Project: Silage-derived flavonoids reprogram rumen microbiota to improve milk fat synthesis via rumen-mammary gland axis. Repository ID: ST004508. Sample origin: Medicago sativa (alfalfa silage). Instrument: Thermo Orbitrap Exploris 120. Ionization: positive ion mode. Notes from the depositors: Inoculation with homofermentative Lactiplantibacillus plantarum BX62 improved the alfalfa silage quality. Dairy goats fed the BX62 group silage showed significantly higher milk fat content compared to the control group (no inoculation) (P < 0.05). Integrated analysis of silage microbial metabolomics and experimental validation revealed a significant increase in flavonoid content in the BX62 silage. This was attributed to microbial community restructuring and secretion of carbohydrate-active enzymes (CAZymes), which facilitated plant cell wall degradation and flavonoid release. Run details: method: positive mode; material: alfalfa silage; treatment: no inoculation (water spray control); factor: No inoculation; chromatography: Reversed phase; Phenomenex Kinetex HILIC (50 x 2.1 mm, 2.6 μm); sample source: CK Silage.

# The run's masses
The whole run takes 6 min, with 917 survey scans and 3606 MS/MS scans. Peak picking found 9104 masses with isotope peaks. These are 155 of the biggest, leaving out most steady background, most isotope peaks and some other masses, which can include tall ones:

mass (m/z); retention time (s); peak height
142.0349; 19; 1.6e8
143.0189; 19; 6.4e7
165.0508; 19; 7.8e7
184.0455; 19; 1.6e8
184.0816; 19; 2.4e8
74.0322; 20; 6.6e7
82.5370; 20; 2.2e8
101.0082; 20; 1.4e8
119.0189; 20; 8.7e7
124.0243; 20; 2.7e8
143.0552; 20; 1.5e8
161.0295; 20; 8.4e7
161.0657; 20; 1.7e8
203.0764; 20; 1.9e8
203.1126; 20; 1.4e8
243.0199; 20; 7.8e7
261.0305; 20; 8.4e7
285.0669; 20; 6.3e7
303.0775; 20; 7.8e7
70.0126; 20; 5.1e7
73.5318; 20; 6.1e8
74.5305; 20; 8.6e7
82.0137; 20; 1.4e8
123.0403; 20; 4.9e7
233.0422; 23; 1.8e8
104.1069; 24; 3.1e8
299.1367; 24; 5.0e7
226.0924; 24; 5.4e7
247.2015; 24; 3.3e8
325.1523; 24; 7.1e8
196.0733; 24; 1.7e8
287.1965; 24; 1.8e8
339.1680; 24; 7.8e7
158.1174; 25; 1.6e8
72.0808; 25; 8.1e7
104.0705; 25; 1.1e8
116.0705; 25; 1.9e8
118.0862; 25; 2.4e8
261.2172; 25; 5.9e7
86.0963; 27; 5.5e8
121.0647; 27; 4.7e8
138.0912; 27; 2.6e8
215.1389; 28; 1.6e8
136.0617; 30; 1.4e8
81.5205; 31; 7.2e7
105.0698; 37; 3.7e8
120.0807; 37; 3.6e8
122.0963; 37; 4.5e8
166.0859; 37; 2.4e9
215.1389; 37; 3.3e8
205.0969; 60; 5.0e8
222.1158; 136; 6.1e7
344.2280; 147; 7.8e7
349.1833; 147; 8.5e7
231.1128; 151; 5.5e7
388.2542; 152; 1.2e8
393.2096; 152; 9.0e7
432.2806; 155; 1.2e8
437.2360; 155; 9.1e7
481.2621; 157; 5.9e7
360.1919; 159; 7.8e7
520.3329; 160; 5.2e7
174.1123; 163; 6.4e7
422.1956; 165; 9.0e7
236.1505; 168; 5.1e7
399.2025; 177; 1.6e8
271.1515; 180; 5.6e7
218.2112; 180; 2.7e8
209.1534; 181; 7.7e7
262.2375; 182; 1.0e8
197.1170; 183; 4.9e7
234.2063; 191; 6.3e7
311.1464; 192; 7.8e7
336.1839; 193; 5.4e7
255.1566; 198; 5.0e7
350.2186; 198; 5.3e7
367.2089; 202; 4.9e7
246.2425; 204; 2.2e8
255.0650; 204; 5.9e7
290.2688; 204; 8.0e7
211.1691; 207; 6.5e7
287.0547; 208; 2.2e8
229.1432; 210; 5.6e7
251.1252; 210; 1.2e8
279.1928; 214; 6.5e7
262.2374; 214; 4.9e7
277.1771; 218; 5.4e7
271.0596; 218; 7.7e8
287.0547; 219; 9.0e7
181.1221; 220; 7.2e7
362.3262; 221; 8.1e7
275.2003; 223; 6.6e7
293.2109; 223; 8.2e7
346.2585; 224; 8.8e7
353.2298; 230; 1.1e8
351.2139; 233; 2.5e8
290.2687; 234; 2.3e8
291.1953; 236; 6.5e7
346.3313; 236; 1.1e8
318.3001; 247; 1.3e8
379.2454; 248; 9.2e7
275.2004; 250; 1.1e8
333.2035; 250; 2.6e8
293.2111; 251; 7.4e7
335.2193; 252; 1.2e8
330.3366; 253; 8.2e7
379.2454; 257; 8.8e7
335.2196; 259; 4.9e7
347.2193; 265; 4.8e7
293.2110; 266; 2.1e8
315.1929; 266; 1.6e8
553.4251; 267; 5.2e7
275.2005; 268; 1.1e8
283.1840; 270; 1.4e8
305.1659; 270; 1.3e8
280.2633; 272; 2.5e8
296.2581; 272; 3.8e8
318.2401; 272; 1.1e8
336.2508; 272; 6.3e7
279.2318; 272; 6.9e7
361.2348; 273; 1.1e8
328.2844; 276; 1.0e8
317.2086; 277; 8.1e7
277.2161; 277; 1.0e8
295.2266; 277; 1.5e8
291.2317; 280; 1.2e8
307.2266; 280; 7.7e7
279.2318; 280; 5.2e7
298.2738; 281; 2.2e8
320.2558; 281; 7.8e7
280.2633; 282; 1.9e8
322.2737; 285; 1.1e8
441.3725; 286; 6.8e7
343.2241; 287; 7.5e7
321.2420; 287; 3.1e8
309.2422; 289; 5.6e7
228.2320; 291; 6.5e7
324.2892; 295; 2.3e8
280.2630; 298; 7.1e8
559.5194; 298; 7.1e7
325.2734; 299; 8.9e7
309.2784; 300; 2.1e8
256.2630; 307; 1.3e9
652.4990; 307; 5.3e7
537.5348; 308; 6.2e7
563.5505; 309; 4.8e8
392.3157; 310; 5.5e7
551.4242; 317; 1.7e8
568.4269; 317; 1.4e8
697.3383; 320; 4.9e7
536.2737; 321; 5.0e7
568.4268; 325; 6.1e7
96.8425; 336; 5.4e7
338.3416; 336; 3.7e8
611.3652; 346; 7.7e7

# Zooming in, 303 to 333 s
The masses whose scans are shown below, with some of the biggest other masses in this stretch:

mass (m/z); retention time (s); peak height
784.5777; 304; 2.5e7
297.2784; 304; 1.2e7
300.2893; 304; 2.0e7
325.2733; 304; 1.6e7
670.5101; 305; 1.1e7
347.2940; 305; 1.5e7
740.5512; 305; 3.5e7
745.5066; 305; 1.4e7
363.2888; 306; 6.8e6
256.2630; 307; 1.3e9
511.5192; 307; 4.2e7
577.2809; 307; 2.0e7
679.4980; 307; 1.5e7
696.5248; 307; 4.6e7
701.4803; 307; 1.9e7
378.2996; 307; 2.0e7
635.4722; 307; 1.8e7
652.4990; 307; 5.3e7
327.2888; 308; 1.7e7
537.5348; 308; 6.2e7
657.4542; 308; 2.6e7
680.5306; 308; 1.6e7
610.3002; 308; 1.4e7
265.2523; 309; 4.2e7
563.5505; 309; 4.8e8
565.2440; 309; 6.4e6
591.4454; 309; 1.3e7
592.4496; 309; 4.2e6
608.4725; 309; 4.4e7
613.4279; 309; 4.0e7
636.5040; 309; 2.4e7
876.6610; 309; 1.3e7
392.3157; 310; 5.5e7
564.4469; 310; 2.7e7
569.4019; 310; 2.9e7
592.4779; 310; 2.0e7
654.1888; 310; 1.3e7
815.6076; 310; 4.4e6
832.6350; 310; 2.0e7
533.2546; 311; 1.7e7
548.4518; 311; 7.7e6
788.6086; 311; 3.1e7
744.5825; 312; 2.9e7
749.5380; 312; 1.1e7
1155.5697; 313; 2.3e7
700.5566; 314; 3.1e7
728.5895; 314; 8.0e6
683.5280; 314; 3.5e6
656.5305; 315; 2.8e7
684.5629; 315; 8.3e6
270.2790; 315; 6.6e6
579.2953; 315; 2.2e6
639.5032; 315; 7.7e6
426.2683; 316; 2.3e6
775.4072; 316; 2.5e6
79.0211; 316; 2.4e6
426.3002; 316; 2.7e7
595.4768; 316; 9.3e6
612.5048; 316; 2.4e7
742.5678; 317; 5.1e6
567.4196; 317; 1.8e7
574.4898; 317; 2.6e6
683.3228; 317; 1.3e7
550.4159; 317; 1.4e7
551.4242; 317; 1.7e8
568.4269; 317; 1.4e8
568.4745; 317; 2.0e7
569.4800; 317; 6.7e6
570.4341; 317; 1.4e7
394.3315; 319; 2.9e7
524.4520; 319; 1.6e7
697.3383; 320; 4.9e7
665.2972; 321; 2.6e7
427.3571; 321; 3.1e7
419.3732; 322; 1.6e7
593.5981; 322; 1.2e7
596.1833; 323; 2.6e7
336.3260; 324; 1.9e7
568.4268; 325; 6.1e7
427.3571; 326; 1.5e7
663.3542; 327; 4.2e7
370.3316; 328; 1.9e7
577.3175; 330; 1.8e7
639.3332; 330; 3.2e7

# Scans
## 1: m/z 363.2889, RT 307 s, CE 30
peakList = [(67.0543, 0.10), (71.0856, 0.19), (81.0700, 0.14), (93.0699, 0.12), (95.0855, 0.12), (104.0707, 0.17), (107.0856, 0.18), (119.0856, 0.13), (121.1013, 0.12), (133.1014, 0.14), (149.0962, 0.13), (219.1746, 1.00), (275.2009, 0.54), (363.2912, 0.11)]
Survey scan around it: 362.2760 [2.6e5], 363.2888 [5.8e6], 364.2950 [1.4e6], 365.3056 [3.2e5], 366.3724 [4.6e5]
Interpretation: Best ion formula, uncertain: C23H39O3+. Another ion of the same compound would help confirm this. Confidence 0.61.
Fragment ions:
  363.2912 C23H39O3+ (precursor)
  275.2009 C18H27O2+ (C5H12O lost)
  219.1746 C15H23O+
  149.0962 C10H13O+
  133.1014 C10H13+
  121.1013 C9H13+
  119.0856 C9H11+
  107.0856 C8H11+
  95.0855 C7H11+
  93.0699 C7H9+
  81.0700 C6H9+
  71.0856 C5H11+
  67.0543 C5H7+

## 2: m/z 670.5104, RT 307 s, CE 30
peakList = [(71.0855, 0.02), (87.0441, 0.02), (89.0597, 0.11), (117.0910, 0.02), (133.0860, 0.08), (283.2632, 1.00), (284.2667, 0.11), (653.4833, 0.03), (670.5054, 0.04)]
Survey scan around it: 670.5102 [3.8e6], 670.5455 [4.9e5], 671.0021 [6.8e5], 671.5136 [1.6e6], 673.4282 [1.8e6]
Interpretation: Likely CCCCCCCCCCCCCCCC(=O)OCCOCCOCCOCCOCCOCCOCCOCCOCCO or a close isomer (C34H68O11, [M+NH4]+). Confidence 0.71. Class: Fatty Acyls.
Fragment ions:
  670.5054 C34H72NO11+ (precursor)
  283.2632 C18H35O2+
  133.0860 C6H13O3+
  89.0597 C4H9O2+

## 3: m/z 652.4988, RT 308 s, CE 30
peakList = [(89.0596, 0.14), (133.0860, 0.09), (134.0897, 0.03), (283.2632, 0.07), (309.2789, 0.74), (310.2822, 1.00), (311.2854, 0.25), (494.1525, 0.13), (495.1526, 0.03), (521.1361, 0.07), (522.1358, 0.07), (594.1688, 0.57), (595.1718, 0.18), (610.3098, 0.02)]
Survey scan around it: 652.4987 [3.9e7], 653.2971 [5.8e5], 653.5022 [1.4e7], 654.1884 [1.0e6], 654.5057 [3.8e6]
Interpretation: Ion formula C34H70NO10+; adduct and structure open. A better scan would help confirm this. Some main peaks are unassigned, so the spectrum may be mixed.

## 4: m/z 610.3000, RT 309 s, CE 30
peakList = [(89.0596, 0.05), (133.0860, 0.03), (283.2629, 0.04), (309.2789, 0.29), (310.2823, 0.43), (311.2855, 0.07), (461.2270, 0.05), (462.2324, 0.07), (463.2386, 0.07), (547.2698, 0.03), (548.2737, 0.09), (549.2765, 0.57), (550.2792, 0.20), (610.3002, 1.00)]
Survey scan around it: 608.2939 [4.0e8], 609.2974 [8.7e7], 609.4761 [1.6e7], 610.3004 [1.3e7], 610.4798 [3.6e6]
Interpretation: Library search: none. No formula scored well. Low-mass fragments fit 133.0860 C6H13O3+, 89.0596 C4H9O2+.

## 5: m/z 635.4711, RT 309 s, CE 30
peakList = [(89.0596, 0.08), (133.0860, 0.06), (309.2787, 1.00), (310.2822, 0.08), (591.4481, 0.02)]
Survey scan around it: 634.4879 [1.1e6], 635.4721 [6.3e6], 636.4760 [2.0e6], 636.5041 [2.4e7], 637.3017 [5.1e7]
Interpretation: Comes out with scan 3, and the two masses fit one molecule, C34H66O10, as [M+NH4]+ there and [M+H]+ here. [M+H]+ of C34H66O10; a weak lead is CCCCCCCCC=CCCCCCCCC(=O)OCCOCCOCCOCCOCCOCCOCCOCCO or something close to it. Confidence 0.66. Class: Fatty Acyls.
Fragment ions:
  309.2787 C20H37O2+

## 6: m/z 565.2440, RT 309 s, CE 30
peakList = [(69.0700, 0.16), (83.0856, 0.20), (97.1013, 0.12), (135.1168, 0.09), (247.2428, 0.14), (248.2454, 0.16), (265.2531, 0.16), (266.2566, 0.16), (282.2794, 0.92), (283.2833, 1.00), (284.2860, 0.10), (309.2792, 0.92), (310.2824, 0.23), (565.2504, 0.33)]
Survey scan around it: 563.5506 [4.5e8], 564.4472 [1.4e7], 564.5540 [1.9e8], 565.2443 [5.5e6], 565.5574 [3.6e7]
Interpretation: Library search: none. No formula scored well. Low-mass fragments fit 135.1168 C10H15+, 97.1013 C7H13+, 83.0856 C6H11+, 69.0700 C5H9+. The spectrum may be mixed.

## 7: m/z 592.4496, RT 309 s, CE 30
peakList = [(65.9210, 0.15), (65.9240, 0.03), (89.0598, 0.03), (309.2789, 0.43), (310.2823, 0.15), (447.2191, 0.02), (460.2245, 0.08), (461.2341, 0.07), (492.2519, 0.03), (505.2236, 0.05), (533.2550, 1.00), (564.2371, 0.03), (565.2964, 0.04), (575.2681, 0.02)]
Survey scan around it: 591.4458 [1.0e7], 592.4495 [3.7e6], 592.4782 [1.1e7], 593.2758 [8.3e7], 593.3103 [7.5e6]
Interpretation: Best ion formula, uncertain: C32H63O9+. The selected precursor is its M+1 isotope peak. The spectrum may be mixed.

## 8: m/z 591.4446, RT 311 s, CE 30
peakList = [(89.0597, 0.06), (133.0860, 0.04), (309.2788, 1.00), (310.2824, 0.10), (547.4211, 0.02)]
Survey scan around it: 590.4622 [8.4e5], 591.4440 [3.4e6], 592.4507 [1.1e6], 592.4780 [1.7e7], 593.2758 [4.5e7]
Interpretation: Ion C32H63O9+, likely [M+H]+ of C32H62O9; structure open. Confidence 0.74.
Fragment ions:
  309.2788 C20H37O2+
Candidates for C32H62O9 [M+H]+, with the chance of each:
  CCCCCCCCC=CCCCCCCCC(=O)OCCOCCOCCOCCOCCOCCOCCO (in silico) 0.20
  not listed 0.80

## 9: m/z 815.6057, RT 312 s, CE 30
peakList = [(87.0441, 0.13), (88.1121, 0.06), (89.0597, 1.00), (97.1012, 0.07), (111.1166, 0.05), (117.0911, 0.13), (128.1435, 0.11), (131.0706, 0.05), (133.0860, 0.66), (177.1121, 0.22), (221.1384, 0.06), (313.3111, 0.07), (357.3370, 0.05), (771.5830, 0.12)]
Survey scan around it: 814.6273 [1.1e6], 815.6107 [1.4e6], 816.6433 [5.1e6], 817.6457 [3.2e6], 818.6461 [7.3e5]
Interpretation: Best ion formula, uncertain: C42H87O14+. Another ion of the same compound would help confirm this. Confidence 0.81.
Fragment ions:
  771.5830 C40H83O13+ (C2H4O lost)
  357.3370 C22H45O3+
  313.3111 C20H41O2+
  221.1384 C10H21O5+
  177.1121 C8H17O4+
  133.0860 C6H13O3+
  131.0706 C6H11O3+
  117.0911 C6H13O2+
  111.1166 C8H15+
  97.1012 C7H13+
  89.0597 C4H9O2+
  87.0441 C4H7O2+

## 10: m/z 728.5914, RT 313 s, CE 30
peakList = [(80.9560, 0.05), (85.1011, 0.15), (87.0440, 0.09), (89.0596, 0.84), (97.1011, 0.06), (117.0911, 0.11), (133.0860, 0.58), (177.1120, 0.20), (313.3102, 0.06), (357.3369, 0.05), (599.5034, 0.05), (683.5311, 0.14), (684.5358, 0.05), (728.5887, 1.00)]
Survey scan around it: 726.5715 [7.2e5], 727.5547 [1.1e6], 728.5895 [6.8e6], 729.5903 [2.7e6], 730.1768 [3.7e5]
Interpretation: [M+NH4]+ of C38H78O11; a weak lead is CCCCCCCCCCCCCCCCCCOCCOCCOCCOCCOCCOCCOCCOCCOCCOCCO or something close to it. Confidence 0.51. Class: Organooxygen compounds.
Fragment ions:
  728.5887 C38H82NO11+ (precursor)
  683.5311 C36H75O11+ (C2H7N lost)
  357.3369 C22H45O3+
  313.3102 C20H41O2+
  117.0911 C6H13O2+
  97.1011 C7H13+
  87.0440 C4H7O2+
  85.1011 C6H13+

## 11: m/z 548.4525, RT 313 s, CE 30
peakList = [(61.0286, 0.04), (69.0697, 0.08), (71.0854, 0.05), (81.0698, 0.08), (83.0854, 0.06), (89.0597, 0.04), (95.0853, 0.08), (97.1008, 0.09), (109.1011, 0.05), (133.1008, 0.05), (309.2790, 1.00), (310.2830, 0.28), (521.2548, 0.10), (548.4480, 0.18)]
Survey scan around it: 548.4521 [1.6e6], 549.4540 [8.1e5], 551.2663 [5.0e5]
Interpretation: Ion C30H62NO7+, likely [M+NH4]+ of C30H58O7; structure open. Some main peaks are unassigned, so the spectrum may be mixed.

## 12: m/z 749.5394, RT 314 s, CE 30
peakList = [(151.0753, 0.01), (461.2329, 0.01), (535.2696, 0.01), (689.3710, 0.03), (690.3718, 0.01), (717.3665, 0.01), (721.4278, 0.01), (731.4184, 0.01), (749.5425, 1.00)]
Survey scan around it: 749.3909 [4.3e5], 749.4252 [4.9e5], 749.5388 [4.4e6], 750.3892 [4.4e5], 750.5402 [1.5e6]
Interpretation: Ion formula C38H78NaO12+; adduct and structure open. Another ion of the same compound would help confirm this.

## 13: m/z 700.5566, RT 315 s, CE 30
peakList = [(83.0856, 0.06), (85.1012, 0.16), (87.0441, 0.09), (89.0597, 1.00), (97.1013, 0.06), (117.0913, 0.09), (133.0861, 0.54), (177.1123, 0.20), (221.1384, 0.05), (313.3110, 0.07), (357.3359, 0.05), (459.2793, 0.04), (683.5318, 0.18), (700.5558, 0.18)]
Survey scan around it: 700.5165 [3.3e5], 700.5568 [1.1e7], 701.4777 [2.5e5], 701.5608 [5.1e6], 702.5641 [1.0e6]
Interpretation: [M+NH4]+ of C36H74O11; a weak lead is CCCCCCCCCCCCCCCCOCCOCCOCCOCCOCCOCCOCCOCCOCCOCCO or something close to it. Confidence 0.51. Class: Organooxygen compounds.
Fragment ions:
  700.5558 C36H78NO11+ (precursor)
  683.5318 C36H75O11+ (NH3 lost)
  459.2793 C20H43O11+
  357.3359 C22H45O3+
  313.3110 C20H41O2+
  221.1384 C10H21O5+
  177.1123 C8H17O4+
  133.0861 C6H13O3+
  117.0913 C6H13O2+
  97.1013 C7H13+
  89.0597 C4H9O2+
  87.0441 C4H7O2+
  85.1012 C6H13+
  83.0856 C6H11+

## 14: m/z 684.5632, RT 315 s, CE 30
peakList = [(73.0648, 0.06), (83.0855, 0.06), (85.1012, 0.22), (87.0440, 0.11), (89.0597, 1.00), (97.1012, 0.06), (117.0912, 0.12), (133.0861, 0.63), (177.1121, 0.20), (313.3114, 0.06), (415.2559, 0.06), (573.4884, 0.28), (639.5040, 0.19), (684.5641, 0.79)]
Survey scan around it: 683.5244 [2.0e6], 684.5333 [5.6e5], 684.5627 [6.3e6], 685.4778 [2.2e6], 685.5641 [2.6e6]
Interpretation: [M+NH4]+ of C36H74O10; a weak lead is CCCCCCCCCCCCCCCCCCOCCOCCOCCOCCOCCOCCOCCOCCOCCO or something close to it. Confidence 0.69. Class: Organooxygen compounds.
Fragment ions:
  684.5641 C36H78NO10+ (precursor)
  639.5040 C34H71O10+ (C2H7N lost)
  313.3114 C20H41O2+
  117.0912 C6H13O2+
  97.1012 C7H13+
  87.0440 C4H7O2+
  85.1012 C6H13+
  83.0855 C6H11+
  73.0648 C4H9O+

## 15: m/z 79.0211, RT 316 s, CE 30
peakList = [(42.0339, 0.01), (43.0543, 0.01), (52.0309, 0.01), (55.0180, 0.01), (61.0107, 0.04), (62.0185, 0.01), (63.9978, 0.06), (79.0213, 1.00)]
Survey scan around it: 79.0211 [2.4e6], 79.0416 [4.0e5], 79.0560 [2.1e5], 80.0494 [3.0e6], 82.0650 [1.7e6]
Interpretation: Likely Dimethyl sulfoxide, C[S+](C)[O-] (C2H6OS, [M+H]+). Confidence 0.84. Class: Sulfoxides.
Fragment ions:
  79.0213 C2H7OS+ (precursor)
  61.0107 C2H5S+ (H2O lost)
Candidates for C2H6OS [M+H]+, with the chance of each:
  Dimethyl sulfoxide, C[S+](C)[O-] 0.84
  2-Mercaptoethanol, OCCS 0.09
  not listed 0.07

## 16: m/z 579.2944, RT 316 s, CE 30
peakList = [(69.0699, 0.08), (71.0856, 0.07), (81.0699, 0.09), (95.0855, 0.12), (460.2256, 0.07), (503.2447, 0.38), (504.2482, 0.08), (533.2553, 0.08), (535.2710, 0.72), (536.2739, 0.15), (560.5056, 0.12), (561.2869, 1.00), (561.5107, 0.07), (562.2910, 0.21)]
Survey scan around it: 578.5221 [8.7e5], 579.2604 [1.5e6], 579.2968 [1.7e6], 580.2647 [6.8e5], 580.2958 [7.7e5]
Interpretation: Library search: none. Ranked ion formulas (unconfirmed): C34H43O8+ 0.91. If C34H43O8+: assigned ions: 561.2869 C34H41O7+, 535.2710 C32H39O7+, 533.2553 C32H37O7+, 503.2447 C31H35O6+, 95.0855 C7H11+, 81.0699 C6H9+, 71.0856 C5H11+, 69.0699 C5H9+. The spectrum may be mixed.

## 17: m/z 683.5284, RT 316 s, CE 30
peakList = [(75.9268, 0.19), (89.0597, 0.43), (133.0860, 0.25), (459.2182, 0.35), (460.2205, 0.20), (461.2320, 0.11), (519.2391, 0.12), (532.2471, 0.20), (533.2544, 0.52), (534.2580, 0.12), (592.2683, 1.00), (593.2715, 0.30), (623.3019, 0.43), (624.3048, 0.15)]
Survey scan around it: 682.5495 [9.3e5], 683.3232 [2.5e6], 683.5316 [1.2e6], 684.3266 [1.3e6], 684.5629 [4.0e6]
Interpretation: Appears at about the same time as scan 13, and together they fit one molecule, C36H74O11, as [M+NH4]+ there and [M+H]+ here. So this ion is probably C36H75O11+.

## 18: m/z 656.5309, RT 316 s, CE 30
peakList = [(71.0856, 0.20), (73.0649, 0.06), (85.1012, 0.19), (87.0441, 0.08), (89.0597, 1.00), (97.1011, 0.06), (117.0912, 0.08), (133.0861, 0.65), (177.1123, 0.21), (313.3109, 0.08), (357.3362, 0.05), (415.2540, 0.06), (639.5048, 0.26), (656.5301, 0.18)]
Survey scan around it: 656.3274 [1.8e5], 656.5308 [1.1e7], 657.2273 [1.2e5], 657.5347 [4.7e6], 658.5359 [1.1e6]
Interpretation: [M+NH4]+ of C34H70O10; a weak lead is CCCCCCCCCCCCCCCCOCCOCCOCCOCCOCCOCCOCCOCCOCCO or something close to it. Confidence 0.66. Class: Organooxygen compounds.
Fragment ions:
  656.5301 C34H74NO10+ (precursor)
  639.5048 C34H71O10+ (NH3 lost)
  415.2540 C18H39O10+
  357.3362 C22H45O3+
  313.3109 C20H41O2+
  117.0912 C6H13O2+
  97.1011 C7H13+
  87.0441 C4H7O2+
  85.1012 C6H13+
  73.0649 C4H9O+
  71.0856 C5H11+

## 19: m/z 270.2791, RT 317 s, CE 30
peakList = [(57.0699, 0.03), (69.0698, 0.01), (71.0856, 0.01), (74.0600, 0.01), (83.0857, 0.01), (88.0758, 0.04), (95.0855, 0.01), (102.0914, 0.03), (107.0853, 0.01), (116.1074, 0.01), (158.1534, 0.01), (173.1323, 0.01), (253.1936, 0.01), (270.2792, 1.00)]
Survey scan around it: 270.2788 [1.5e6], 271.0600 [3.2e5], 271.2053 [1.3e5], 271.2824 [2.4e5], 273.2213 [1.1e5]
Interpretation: [M+H]+ of C17H35NO; a weak lead is Heptadecanamide, CCCCCCCCCCCCCCCCC(N)=O or something close to it. Confidence 0.55. Class: Fatty Acyls.
Fragment ions:
  270.2792 C17H36NO+ (precursor)
  158.1534 C9H20NO+
  116.1074 C6H14NO+
  107.0853 C8H11+
  102.0914 C5H12NO+
  95.0855 C7H11+
  88.0758 C4H10NO+
  83.0857 C6H11+
  74.0600 C3H8NO+
  71.0856 C5H11+
  69.0698 C5H9+
  57.0699 C4H9+

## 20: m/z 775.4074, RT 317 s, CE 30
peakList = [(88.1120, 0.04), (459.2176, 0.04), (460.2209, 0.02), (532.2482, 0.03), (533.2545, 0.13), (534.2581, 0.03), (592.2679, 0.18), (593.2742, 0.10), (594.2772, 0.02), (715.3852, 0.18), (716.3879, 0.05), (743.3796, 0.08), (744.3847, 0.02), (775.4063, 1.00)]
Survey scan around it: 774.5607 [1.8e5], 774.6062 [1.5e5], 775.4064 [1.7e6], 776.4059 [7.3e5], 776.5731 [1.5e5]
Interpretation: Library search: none. No formula scored well. Losses from the precursor: C2H4O2 to 715.3852. Low-mass fragments fit 88.1120 C5H14N+.

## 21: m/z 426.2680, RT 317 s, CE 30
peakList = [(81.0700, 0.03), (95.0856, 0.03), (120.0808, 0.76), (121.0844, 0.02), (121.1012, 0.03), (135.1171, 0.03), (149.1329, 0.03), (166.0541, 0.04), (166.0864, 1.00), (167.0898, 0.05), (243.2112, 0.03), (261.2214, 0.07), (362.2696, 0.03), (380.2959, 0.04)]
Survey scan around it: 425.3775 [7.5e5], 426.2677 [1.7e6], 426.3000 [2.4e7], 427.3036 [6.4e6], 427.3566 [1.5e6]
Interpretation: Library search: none. No formula scored well. Low-mass fragments fit 166.0864 C9H12NO2+, 120.0808 C8H10N+. The spectrum may be mixed.

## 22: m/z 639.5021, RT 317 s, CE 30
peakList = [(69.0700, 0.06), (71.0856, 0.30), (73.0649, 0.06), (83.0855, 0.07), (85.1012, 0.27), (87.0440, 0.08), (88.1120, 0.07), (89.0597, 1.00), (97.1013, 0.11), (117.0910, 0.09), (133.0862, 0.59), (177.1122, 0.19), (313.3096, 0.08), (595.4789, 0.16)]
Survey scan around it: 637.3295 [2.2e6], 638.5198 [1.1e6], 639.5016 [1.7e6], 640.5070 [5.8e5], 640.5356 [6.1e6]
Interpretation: Comes out with scan 14, which has this ion among its fragments, so it may be a piece formed before the scan. From this scan alone: [M+H]+ of C34H70O10; a weak lead is CCCCCCCCCCCCCCCCOCCOCCOCCOCCOCCOCCOCCOCCOCCO or something close to it. Confidence 0.52. Class: Organooxygen compounds.
Fragment ions:
  595.4789 C32H67O9+ (C2H4O lost)
  313.3096 C20H41O2+
  117.0910 C6H13O2+
  97.1013 C7H13+
  87.0440 C4H7O2+
  85.1012 C6H13+
  83.0855 C6H11+
  73.0649 C4H9O+
  71.0856 C5H11+
  69.0700 C5H9+

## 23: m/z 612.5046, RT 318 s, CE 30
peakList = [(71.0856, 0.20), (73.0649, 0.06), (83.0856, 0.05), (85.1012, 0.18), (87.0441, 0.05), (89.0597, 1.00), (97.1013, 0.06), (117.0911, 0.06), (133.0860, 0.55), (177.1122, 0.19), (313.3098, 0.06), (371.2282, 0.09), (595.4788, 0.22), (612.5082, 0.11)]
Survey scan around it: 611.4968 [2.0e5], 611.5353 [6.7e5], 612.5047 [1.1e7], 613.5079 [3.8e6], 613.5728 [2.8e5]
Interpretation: [M+NH4]+ of C32H66O9; a weak lead is CCCCCCCCCCCCCCCCOCCOCCOCCOCCOCCOCCOCCOCCO or something close to it. Confidence 0.53. Class: Organooxygen compounds.
Fragment ions:
  612.5082 C32H70NO9+ (precursor)
  595.4788 C32H67O9+ (NH3 lost)
  371.2282 C16H35O9+
  313.3098 C20H41O2+
  117.0911 C6H13O2+
  97.1013 C7H13+
  87.0441 C4H7O2+
  85.1012 C6H13+
  83.0856 C6H11+
  73.0649 C4H9O+
  71.0856 C5H11+

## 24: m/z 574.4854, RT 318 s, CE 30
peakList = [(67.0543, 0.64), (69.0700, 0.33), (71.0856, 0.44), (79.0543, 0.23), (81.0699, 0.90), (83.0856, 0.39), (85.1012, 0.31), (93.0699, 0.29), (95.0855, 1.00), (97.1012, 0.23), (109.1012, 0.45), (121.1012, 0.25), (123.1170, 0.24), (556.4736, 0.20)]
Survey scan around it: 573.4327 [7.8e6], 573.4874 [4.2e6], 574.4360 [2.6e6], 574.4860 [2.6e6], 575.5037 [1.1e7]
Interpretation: Best ion formula, uncertain: C36H64NO4+. Another ion of the same compound would help confirm this. Confidence 0.81. The spectrum may be mixed.
Fragment ions:
  556.4736 C36H62NO3+ (H2O lost)
  123.1170 C9H15+
  121.1012 C9H13+
  109.1012 C8H13+
  97.1012 C7H13+
  95.0855 C7H11+
  93.0699 C7H9+
  85.1012 C6H13+
  83.0856 C6H11+
  81.0699 C6H9+
  79.0543 C6H7+
  71.0856 C5H11+
  69.0700 C5H9+
  67.0543 C5H7+

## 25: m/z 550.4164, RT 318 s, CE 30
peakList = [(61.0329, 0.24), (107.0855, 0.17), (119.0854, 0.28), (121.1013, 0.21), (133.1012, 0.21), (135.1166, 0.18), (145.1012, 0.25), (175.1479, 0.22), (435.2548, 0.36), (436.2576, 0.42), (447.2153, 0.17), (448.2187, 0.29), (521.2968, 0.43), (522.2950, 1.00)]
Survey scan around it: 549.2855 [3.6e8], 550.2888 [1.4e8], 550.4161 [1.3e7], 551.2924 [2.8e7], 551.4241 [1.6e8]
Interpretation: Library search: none. No formula scored well. Low-mass fragments fit 145.1012 C11H13+, 135.1166 C10H15+, 133.1012 C10H13+, 121.1013 C9H13+, 119.0854 C9H11+, 107.0855 C8H11+. The spectrum may be mixed.

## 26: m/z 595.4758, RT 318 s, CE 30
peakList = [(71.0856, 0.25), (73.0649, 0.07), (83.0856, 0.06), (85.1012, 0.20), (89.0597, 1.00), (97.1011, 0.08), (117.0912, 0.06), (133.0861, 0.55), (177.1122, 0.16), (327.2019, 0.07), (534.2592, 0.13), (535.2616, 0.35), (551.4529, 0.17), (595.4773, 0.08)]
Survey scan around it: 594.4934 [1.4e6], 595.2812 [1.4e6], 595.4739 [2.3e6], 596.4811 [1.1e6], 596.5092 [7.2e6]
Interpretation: Elutes with scan 23, and the two masses fit one molecule, C32H66O9, as [M+NH4]+ there and [M+H]+ here. Going by this scan only: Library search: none. No formula scored well. Low-mass fragments fit 133.0861 C6H13O3+, 117.0912 C6H13O2+, 97.1011 C7H13+, 89.0597 C4H9O2+, 85.1012 C6H13+, 83.0856 C6H11+, 73.0649 C4H9O+, 71.0856 C5H11+.

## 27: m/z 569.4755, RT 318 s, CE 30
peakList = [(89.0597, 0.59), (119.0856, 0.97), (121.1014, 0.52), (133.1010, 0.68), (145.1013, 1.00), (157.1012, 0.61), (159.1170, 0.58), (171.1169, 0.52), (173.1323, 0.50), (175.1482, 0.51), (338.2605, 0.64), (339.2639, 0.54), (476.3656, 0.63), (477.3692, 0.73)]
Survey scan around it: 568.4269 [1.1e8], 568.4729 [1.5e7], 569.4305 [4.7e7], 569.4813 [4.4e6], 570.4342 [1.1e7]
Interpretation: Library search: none. No formula scored well. Low-mass fragments fit 173.1323 C13H17+, 171.1169 C13H15+, 159.1170 C12H15+, 157.1012 C12H13+, 145.1013 C11H13+, 133.1010 C10H13+, 121.1014 C9H13+, 119.0856 C9H11+, 89.0597 C4H9O2+.

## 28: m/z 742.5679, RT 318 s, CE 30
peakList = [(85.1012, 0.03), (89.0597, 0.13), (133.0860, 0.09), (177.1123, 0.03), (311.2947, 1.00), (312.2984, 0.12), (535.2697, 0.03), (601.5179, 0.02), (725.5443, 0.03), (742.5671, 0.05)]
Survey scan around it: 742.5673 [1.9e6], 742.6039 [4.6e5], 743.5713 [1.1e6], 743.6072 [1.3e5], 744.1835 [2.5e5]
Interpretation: [M+NH4]+ of C38H76O12; a weak lead is CCCCCCCCCCCCCCCCCC(=O)OCCOCCOCCOCCOCCOCCOCCOCCOCCOCCO or something close to it. Confidence 0.69. Class: Fatty Acyls.
Fragment ions:
  742.5671 C38H80NO12+ (precursor)
  311.2947 C20H39O2+
  133.0860 C6H13O3+
  89.0597 C4H9O2+

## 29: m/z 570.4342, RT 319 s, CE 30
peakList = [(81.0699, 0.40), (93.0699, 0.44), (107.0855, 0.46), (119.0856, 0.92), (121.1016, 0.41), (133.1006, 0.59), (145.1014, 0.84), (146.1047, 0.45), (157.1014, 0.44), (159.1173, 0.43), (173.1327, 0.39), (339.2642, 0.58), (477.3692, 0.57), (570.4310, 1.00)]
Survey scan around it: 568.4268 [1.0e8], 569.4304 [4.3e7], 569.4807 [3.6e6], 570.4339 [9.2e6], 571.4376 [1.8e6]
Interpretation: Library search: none. No formula scored well. Low-mass fragments fit 173.1327 C13H17+, 159.1173 C12H15+, 157.1014 C12H13+, 145.1014 C11H13+, 121.1016 C9H13+, 119.0856 C9H11+, 107.0855 C8H11+, 93.0699 C7H9+, 81.0699 C6H9+.

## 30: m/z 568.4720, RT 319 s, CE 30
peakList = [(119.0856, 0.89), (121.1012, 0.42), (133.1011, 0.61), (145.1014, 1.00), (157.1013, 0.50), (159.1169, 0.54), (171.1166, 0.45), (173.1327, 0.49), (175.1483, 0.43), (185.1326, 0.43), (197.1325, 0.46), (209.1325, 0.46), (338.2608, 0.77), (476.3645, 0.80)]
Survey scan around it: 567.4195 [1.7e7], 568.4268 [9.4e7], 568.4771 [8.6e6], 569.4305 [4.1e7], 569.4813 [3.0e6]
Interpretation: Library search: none. No formula scored well. Low-mass fragments fit 173.1327 C13H17+, 171.1166 C13H15+, 159.1169 C12H15+, 157.1013 C12H13+, 145.1014 C11H13+, 133.1011 C10H13+, 121.1012 C9H13+, 119.0856 C9H11+. The spectrum may be mixed.

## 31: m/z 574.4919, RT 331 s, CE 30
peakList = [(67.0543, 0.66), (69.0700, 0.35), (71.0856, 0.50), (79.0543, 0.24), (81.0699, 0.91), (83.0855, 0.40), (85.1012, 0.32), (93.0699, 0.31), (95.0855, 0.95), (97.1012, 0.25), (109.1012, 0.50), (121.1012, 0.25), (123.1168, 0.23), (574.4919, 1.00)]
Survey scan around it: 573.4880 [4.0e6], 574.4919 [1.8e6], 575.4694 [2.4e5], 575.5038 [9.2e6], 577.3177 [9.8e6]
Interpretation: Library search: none. No formula scored well. Low-mass fragments fit 123.1168 C9H15+, 121.1012 C9H13+, 109.1012 C8H13+, 97.1012 C7H13+, 95.0855 C7H11+, 93.0699 C7H9+, 85.1012 C6H13+, 83.0855 C6H11+, 81.0699 C6H9+, 79.0543 C6H7+, 71.0856 C5H11+, 69.0700 C5H9+, 67.0543 C5H7+.

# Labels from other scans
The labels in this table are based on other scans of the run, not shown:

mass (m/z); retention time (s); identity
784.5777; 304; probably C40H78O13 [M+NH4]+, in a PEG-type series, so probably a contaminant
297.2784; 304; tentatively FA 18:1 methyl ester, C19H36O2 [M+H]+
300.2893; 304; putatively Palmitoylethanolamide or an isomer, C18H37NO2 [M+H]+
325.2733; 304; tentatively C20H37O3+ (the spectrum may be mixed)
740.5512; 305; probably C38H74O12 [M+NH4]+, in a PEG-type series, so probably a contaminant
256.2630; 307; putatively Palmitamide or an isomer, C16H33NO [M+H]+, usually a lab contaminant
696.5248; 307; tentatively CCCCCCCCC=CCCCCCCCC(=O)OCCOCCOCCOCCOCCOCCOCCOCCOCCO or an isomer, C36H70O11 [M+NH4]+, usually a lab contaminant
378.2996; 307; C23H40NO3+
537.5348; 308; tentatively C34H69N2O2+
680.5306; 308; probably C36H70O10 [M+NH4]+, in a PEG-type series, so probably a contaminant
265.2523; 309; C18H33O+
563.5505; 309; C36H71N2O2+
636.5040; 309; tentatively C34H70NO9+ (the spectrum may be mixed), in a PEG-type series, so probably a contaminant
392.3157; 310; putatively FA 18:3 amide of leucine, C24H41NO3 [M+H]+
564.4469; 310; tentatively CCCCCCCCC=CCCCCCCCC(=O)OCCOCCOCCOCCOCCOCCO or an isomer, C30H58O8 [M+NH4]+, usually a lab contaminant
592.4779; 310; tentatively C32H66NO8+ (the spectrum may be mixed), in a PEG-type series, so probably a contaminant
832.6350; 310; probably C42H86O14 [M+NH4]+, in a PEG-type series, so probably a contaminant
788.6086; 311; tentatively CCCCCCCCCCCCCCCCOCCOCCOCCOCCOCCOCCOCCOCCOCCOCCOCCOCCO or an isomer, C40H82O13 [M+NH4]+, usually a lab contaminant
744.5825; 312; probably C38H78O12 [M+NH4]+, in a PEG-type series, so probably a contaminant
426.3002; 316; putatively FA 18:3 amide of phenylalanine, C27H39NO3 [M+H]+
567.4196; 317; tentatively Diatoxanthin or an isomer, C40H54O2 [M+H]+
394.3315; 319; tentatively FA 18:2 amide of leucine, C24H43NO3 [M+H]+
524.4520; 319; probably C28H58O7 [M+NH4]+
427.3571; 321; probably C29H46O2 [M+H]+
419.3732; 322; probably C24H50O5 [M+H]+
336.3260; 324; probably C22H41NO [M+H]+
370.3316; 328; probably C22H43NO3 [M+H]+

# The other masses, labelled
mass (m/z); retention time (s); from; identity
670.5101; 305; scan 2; likely CCCCCCCCCCCCCCCC(=O)OCCOCCOCCOCCOCCOCCOCCOCCOCCO or an isomer, C34H68O11 [M+NH4]+, usually a lab contaminant
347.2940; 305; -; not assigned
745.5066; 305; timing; probably [M+Na]+ of the molecule that gives 740.5512 (C38H74O12), in a PEG-type series, so probably a contaminant
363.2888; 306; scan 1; tentatively C23H39O3+
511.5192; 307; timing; probably [2M+H]+ of the molecule that gives 256.2630 (putatively Palmitamide or an isomer), usually a lab contaminant
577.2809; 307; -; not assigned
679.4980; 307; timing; probably [M+H]+ of the molecule that gives 696.5248 (C36H70O11), usually a lab contaminant
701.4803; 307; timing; probably [M+Na]+ of the molecule that gives 696.5248 (C36H70O11), usually a lab contaminant
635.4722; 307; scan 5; tentatively CCCCCCCCC=CCCCCCCCC(=O)OCCOCCOCCOCCOCCOCCOCCOCCO or an isomer, C34H66O10 [M+H]+, usually a lab contaminant
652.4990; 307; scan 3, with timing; probably [M+NH4]+ of the molecule that gives 635.4722 (C34H66O10), usually a lab contaminant
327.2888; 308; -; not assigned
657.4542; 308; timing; probably [M+Na]+ of the molecule that gives 635.4722 (C34H66O10), usually a lab contaminant
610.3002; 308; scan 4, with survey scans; probably an isotope peak of 607.2906
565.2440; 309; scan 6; not assigned
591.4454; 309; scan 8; probably C32H62O9 [M+H]+, in a PEG-type series, so probably a contaminant
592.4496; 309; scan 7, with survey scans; probably an isotope peak of 591.4454
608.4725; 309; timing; probably [M+NH4]+ of the molecule that gives 591.4454 (C32H62O9), in a PEG-type series, so probably a contaminant
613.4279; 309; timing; probably [M+Na]+ of the molecule that gives 591.4454 (C32H62O9), in a PEG-type series, so probably a contaminant
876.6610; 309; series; probably a PEG-type polymer or detergent, in a series with steps of C2H4O
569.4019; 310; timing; probably [M+Na]+ of the molecule that gives 564.4469 (tentatively CCCCCCCCC=CCCCCCCCC(=O)OCCOCCOCCOCCOCCOCCO or an isomer), usually a lab contaminant
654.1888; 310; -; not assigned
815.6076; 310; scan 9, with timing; probably [M+H]+ of the molecule that gives 832.6350 (C42H86O14), in a PEG-type series, so probably a contaminant
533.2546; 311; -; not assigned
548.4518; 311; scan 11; probably C30H58O7 [M+NH4]+ (the spectrum may be mixed), in a PEG-type series, so probably a contaminant
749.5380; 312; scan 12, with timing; probably [M+Na]+ of the molecule that gives 744.5825 (C38H78O12), in a PEG-type series, so probably a contaminant
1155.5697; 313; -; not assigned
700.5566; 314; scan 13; tentatively CCCCCCCCCCCCCCCCOCCOCCOCCOCCOCCOCCOCCOCCOCCOCCO or an isomer, C36H74O11 [M+NH4]+, usually a lab contaminant
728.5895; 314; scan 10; tentatively CCCCCCCCCCCCCCCCCCOCCOCCOCCOCCOCCOCCOCCOCCOCCOCCO or an isomer, C38H78O11 [M+NH4]+, usually a lab contaminant
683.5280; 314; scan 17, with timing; probably [M+H]+ of the molecule that gives 700.5566 (C36H74O11), usually a lab contaminant
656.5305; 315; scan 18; tentatively CCCCCCCCCCCCCCCCOCCOCCOCCOCCOCCOCCOCCOCCOCCO or an isomer, C34H70O10 [M+NH4]+, usually a lab contaminant
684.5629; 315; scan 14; tentatively CCCCCCCCCCCCCCCCCCOCCOCCOCCOCCOCCOCCOCCOCCOCCO or an isomer, C36H74O10 [M+NH4]+, usually a lab contaminant
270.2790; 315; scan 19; tentatively Heptadecanamide or an isomer, C17H35NO [M+H]+, usually a lab contaminant
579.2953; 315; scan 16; not assigned
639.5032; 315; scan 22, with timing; probably [M+H]+ of the molecule that gives 656.5305 (tentatively CCCCCCCCCCCCCCCCOCCOCCOCCOCCOCCOCCOCCOCCOCCO or an isomer), usually a lab contaminant
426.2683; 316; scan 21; not assigned
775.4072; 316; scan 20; not assigned
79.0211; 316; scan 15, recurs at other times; likely Dimethyl sulfoxide, C2H6OS [M+H]+, usually a lab contaminant (perhaps background, or a peak's tail)
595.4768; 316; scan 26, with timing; probably [M+H]+ of the molecule that gives 612.5048 (tentatively CCCCCCCCCCCCCCCCOCCOCCOCCOCCOCCOCCOCCOCCO or an isomer), usually a lab contaminant
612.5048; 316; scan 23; tentatively CCCCCCCCCCCCCCCCOCCOCCOCCOCCOCCOCCOCCOCCO or an isomer, C32H66O9 [M+NH4]+, usually a lab contaminant
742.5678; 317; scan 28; tentatively CCCCCCCCCCCCCCCCCC(=O)OCCOCCOCCOCCOCCOCCOCCOCCOCCOCCO or an isomer, C38H76O12 [M+NH4]+, usually a lab contaminant
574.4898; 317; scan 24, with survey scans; probably an isotope peak of 573.4878, and not the ion that its scan alone suggests
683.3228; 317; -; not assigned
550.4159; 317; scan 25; not assigned
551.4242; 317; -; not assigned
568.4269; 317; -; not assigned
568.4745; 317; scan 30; not assigned
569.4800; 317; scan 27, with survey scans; probably an isotope peak of 568.4745
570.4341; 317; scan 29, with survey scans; probably an isotope peak of 568.4269
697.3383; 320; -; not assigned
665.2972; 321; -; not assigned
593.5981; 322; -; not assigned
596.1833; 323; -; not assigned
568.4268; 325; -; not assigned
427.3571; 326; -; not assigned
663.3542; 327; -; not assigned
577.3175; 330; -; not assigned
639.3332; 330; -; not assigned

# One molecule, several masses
- At 305 s, 2 masses probably come from one molecule, C38H74O12, in a PEG-type series, so probably a contaminant: 740.5512 [M+NH4]+ and 745.5066 [M+Na]+.
- At 307 s, 2 masses probably come from one molecule, putatively Palmitamide or an isomer (C16H33NO), usually a lab contaminant: 256.2630 [M+H]+ and 511.5192 [2M+H]+.
- At 307 s, 3 masses probably come from one molecule, tentatively CCCCCCCCC=CCCCCCCCC(=O)OCCOCCOCCOCCOCCOCCOCCOCCOCCO or an isomer (C36H70O11), usually a lab contaminant: 696.5248 [M+NH4]+, 679.4980 [M+H]+ and 701.4803 [M+Na]+.
- At 307 s, 3 masses probably come from one molecule, tentatively CCCCCCCCC=CCCCCCCCC(=O)OCCOCCOCCOCCOCCOCCOCCOCCO or an isomer (C34H66O10), usually a lab contaminant: 635.4722 [M+H]+, 657.4542 [M+Na]+ and 652.4990 [M+NH4]+.
- At 309 s, 3 masses probably come from one molecule, C32H62O9, in a PEG-type series, so probably a contaminant: 591.4454 [M+H]+, 613.4279 [M+Na]+ and 608.4725 [M+NH4]+.
- At 310 s, 2 masses probably come from one molecule, tentatively CCCCCCCCC=CCCCCCCCC(=O)OCCOCCOCCOCCOCCOCCO or an isomer (C30H58O8), usually a lab contaminant: 564.4469 [M+NH4]+ and 569.4019 [M+Na]+.
- At 310 s, 2 masses probably come from one molecule, C42H86O14, in a PEG-type series, so probably a contaminant: 832.6350 [M+NH4]+ and 815.6076 [M+H]+.
- At 312 s, 2 masses probably come from one molecule, C38H78O12, in a PEG-type series, so probably a contaminant: 744.5825 [M+NH4]+ and 749.5380 [M+Na]+.
- At 314 s, 2 masses probably come from one molecule, tentatively CCCCCCCCCCCCCCCCOCCOCCOCCOCCOCCOCCOCCOCCOCCOCCO or an isomer (C36H74O11), usually a lab contaminant: 700.5566 [M+NH4]+ and 683.5280 [M+H]+.
- At 315 s, 2 masses probably come from one molecule, tentatively CCCCCCCCCCCCCCCCOCCOCCOCCOCCOCCOCCOCCOCCOCCO or an isomer (C34H70O10), usually a lab contaminant: 656.5305 [M+NH4]+ and 639.5032 [M+H]+.
- At 316 s, 2 masses probably come from one molecule, tentatively CCCCCCCCCCCCCCCCOCCOCCOCCOCCOCCOCCOCCOCCO or an isomer (C32H66O9), usually a lab contaminant: 612.5048 [M+NH4]+ and 595.4768 [M+H]+.